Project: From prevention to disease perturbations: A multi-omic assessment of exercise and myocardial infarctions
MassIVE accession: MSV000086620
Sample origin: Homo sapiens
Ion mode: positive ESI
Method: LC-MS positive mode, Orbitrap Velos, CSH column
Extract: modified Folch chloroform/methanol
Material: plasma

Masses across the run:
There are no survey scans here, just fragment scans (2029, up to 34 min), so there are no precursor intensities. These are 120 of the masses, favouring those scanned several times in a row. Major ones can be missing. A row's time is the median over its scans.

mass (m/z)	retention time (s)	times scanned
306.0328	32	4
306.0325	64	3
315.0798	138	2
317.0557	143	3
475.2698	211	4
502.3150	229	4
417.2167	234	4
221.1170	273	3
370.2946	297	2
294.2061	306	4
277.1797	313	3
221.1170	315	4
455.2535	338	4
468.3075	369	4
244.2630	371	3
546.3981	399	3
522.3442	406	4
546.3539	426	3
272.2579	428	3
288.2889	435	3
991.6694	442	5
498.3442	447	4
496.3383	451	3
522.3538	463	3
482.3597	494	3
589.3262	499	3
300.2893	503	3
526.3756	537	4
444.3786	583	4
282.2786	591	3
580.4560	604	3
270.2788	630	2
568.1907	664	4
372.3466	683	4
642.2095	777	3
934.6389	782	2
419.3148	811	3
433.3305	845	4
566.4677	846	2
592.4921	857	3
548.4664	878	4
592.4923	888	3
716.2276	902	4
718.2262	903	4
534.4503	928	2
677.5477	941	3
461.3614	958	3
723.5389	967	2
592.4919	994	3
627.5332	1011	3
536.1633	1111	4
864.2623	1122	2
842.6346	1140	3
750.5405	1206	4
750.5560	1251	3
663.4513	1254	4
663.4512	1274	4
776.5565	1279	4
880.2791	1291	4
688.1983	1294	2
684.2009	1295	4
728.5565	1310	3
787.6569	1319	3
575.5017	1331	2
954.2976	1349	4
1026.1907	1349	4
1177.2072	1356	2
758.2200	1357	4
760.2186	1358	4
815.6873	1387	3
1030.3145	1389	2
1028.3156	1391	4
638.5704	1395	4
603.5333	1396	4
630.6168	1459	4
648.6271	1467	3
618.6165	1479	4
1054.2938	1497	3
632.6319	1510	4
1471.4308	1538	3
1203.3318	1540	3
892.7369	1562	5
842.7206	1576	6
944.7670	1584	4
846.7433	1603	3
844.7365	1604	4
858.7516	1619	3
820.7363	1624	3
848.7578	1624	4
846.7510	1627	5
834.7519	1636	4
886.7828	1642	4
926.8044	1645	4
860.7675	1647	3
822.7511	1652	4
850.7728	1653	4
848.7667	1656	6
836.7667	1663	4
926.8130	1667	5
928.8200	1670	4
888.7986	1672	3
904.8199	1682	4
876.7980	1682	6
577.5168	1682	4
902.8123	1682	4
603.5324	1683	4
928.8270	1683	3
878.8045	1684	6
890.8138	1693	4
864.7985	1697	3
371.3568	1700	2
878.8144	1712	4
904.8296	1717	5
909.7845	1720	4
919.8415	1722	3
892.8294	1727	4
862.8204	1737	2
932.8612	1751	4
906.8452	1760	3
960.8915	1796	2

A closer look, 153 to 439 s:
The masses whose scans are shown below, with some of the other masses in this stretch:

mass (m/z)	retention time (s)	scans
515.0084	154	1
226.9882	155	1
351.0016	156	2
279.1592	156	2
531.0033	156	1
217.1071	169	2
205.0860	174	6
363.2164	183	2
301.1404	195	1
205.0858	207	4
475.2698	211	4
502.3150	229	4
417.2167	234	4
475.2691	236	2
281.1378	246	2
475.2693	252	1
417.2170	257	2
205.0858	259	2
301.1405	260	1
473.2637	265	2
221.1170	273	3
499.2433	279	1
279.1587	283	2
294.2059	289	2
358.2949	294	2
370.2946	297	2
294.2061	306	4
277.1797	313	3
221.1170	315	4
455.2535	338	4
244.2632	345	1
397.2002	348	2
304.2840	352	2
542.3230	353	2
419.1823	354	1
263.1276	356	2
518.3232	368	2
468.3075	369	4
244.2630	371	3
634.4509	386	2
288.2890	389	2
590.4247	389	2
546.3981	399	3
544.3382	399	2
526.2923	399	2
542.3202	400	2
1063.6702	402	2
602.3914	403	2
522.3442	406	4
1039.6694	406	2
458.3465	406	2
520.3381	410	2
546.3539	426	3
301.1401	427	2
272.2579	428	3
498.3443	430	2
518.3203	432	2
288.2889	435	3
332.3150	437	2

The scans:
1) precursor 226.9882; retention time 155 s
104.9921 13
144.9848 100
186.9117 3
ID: Probably not a sample metabolite as such: salt cluster ion, C4H7O5Na4+. Confidence 0.97.

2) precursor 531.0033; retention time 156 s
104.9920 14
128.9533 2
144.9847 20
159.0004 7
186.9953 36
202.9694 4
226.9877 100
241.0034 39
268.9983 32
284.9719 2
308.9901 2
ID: Reads as inorganic or metal-containing ion. A better scan would help confirm this. Confidence 0.78.

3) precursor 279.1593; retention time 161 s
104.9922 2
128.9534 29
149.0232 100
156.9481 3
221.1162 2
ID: Best ion formula, uncertain: C16H23O4+. A better scan would help confirm this. Confidence 0.56.
Peak assignments:
- 149.0232 C8H5O3+ (loss of C8H18O)
Possible structures for C16H22O4 [M+H]+ (probability):
- Dibutyl phthalate, CCCCOC(=O)c1ccccc1C(=O)OCCCC: 15%
- not listed: 85%

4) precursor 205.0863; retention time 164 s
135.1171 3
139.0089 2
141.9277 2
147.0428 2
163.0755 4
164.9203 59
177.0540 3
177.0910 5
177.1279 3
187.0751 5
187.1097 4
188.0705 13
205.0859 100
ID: Reads as inorganic or metal-containing ion. A better scan would help confirm this. Confidence 0.74.

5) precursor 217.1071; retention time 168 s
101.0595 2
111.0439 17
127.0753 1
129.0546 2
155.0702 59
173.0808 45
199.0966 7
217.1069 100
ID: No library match. Tentative formulas, best first: C10H17O5+ 0.85. Assuming C10H17O5+: peaks explained: 199.0966 C10H15O4+, 173.0808 C8H13O4+, 155.0702 C8H11O3+, 111.0439 C6H7O2+. Precursor loses H2O to 199.0966.

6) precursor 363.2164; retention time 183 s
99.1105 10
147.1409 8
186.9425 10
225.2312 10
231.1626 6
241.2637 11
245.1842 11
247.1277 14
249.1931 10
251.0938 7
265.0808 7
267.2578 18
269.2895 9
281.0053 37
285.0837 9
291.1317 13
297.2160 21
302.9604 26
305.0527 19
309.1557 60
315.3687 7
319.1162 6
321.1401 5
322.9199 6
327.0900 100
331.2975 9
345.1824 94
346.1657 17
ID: Ion formula C21H31O5+; adduct and structure open. A better scan would help confirm this. Much of the strong signal is not assigned to this ion.

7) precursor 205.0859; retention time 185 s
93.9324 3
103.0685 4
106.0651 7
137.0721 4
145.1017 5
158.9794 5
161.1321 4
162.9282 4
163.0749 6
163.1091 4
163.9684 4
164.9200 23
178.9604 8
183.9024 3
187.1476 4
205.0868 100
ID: Best ion formula, uncertain: C12H13O3+. A better scan would help confirm this.

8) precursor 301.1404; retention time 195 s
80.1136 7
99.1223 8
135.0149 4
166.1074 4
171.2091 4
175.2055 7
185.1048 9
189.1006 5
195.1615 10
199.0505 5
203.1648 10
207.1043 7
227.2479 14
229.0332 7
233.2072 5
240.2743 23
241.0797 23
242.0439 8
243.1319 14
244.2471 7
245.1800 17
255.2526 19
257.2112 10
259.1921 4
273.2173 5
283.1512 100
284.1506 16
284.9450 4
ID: Ion formula C16H22NaO4+; adduct and structure open. Another ion of the same compound would help confirm this.

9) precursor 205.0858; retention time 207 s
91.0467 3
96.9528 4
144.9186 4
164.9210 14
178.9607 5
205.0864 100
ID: Best ion formula, uncertain: C12H13O3+. A better scan would help confirm this.

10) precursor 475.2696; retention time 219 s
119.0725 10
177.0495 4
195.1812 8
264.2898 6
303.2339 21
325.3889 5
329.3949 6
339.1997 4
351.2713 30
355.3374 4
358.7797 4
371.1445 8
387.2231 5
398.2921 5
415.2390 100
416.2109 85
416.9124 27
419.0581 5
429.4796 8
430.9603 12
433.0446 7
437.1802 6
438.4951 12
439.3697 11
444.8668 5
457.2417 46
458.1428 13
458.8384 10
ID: Best ion formula, uncertain: C28H35N4O3+. A better scan would help confirm this.

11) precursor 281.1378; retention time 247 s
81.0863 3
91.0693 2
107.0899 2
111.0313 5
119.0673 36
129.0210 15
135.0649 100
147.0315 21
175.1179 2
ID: Ion formula C15H21O5+; adduct and structure open. A better scan would help confirm this. Confidence 0.97.
Peak assignments:
- 135.0649 C5H11O4+ (loss of C10H10O)
Possible structures for C15H22O6 [M+H-H2O]+ (probability):
- Cc1ccc(C2OC(CO)C(O)C(C(O)CO)O2)cc1C: 9%
- Cc1ccc(C2OCC(O)C(C(O)C(O)CO)O2)cc1C: 5%
- not listed: 86%

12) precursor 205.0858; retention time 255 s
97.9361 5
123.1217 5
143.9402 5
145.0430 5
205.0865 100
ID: Best ion formula, uncertain: C12H13O3+. A better scan would help confirm this.

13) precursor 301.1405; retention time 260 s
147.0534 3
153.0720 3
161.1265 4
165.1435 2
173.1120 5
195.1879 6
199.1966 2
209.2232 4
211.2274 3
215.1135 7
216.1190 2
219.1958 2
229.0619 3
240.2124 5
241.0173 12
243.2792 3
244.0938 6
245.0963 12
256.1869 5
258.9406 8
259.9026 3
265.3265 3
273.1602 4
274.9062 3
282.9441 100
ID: Best ion formula, uncertain: C16H22NaO4+. A better scan would help confirm this.

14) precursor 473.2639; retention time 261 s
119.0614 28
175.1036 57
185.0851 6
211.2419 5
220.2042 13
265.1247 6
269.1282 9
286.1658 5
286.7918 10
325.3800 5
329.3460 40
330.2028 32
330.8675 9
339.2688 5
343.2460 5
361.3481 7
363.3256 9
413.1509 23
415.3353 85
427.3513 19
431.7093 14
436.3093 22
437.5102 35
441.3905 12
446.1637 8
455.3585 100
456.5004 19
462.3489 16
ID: Best ion formula, uncertain: C26H37N2O6+. A better scan would help confirm this. Much of the strong signal is not assigned to this ion.

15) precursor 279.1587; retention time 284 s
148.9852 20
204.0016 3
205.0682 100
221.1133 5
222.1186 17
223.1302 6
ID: Best ion formula, uncertain: C16H23O4+. A better scan would help confirm this. Much of the strong signal is not assigned to this ion.

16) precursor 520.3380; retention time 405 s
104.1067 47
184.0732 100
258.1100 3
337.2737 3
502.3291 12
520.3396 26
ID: Lipid: LPC 18:2 (C26H50NO7P, [M+H]+). Double-bond position and branching are not determined.
Peak assignments:
- 520.3396 C26H51NO7P+ (precursor)
- 502.3291 C26H49NO6P+ (loss of H2O)
- 184.0732 C5H15NO4P+
- 104.1067 C5H14NO+

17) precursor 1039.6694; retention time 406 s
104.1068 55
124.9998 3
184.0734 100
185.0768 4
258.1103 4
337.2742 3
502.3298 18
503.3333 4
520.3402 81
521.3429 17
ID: Appears at about the same time as scan 16, and the two masses fit one molecule, C26H50NO7P, as [M+H]+ there and [2M+H]+ here. That would make the ion C52H101N2O14P2+.
Peak assignments:
- 184.0734 C5H15NO4P+
- 104.1068 C5H14NO+

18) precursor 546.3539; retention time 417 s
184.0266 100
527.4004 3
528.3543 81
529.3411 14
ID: Best ion formula, uncertain: C28H53NO7P+. A better scan would help confirm this.

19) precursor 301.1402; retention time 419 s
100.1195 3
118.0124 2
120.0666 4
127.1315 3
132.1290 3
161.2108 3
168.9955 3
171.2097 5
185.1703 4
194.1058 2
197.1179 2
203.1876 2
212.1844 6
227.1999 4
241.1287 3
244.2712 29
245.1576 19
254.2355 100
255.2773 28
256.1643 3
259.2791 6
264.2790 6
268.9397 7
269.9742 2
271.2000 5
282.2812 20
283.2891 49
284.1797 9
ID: Best ion formula, uncertain: C16H22NaO4+.

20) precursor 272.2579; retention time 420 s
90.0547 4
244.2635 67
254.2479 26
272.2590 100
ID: Likely formula C16H33NO2 ([M+H]+, ion C16H34NO2+). Confidence 0.84.
Peak assignments:
- 272.2590 C16H34NO2+ (precursor)
- 254.2479 C16H32NO+ (loss of H2O)
- 244.2635 C15H34NO+ (loss of CO)
- 90.0547 C3H8NO2+ (loss of C13H26)

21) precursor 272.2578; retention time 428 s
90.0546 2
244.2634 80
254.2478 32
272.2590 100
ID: Likely formula C16H33NO2 ([M+H]+, ion C16H34NO2+). Confidence 0.84.
Peak assignments:
- 272.2590 C16H34NO2+ (precursor)
- 254.2478 C16H32NO+ (loss of H2O)
- 244.2634 C15H34NO+ (loss of CO)

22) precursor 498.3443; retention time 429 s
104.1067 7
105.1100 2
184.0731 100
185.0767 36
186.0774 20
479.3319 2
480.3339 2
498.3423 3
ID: Best ion formula, uncertain: C24H51NO7P+. The selected precursor is its M+2 isotope peak. Confidence 0.72.

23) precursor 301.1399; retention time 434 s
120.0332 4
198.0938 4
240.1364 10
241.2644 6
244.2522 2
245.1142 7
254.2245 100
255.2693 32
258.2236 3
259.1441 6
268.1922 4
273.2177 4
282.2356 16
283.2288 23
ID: Best ion formula, uncertain: C16H22NaO4+. A better scan would help confirm this. Much of the strong signal is not assigned to this ion.

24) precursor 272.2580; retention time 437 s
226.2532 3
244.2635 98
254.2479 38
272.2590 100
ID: Likely formula C16H33NO2 ([M+H]+, ion C16H34NO2+). Confidence 0.84.
Peak assignments:
- 272.2590 C16H34NO2+ (precursor)
- 254.2479 C16H32NO+ (loss of H2O)
- 244.2635 C15H34NO+ (loss of CO)

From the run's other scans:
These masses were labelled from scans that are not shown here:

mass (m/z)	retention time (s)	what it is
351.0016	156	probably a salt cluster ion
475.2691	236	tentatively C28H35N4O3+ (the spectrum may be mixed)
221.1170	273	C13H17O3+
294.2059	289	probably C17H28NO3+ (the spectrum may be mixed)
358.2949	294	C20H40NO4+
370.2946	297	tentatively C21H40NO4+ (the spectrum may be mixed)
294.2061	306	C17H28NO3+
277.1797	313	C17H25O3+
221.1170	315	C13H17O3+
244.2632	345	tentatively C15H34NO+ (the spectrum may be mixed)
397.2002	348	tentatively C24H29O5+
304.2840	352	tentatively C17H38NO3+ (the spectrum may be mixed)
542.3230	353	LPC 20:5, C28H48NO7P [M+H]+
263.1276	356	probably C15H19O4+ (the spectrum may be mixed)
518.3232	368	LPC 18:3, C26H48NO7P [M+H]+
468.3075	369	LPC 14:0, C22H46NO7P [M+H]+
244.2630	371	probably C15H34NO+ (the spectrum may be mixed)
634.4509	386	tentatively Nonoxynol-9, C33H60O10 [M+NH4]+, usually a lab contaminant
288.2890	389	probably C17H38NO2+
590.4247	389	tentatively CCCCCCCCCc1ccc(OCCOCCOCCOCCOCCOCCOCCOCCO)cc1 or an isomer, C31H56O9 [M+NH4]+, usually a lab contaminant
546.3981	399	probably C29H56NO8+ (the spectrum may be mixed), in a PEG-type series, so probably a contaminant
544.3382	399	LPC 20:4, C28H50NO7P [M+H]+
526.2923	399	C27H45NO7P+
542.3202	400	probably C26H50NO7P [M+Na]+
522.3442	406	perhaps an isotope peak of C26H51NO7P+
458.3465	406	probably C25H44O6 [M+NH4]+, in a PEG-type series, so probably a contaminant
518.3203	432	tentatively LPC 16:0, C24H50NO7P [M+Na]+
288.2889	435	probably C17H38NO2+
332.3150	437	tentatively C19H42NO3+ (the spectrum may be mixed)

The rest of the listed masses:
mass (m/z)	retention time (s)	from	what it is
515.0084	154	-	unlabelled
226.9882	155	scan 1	probably a salt cluster ion
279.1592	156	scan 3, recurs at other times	tentatively C16H23O4+ (perhaps background, or a peak's tail)
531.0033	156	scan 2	probably an inorganic or metal-containing ion
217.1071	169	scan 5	unlabelled
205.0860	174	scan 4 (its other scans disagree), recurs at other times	probably an inorganic or metal-containing ion (perhaps background, or a peak's tail)
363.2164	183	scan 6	probably C21H31O5+ (the spectrum may be mixed)
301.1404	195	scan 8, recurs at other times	probably C16H22NaO4+ (perhaps background, or a peak's tail)
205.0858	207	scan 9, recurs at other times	tentatively C12H13O3+ (perhaps background, or a peak's tail)
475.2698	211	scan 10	tentatively C28H35N4O3+
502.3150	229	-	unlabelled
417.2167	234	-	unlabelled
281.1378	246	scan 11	probably C15H21O5+
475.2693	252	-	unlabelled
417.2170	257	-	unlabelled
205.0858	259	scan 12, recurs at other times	tentatively C12H13O3+ (perhaps background, or a peak's tail)
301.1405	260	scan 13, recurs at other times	tentatively C16H22NaO4+ (perhaps background, or a peak's tail)
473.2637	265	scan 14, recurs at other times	tentatively C26H37N2O6+ (the spectrum may be mixed) (perhaps background, or a peak's tail)
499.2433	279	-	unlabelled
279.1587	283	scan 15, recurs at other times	tentatively C16H23O4+ (the spectrum may be mixed) (perhaps background, or a peak's tail)
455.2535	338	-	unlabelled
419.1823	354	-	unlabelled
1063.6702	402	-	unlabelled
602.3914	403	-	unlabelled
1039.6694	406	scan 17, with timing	probably [2M+H]+ of the molecule that gives 520.3381 (LPC 18:2)
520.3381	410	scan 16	LPC 18:2, C26H50NO7P [M+H]+
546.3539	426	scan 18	tentatively C28H53NO7P+
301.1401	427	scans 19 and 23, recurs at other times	tentatively C16H22NaO4+ (perhaps background, or a peak's tail)
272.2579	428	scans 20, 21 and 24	probably C16H33NO2 [M+H]+
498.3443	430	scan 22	perhaps an isotope peak of C24H51NO7P+

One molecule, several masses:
- At 410 s, 2 masses probably come from one molecule, LPC 18:2 (C26H50NO7P): 520.3381 [M+H]+ and 1039.6694 [2M+H]+.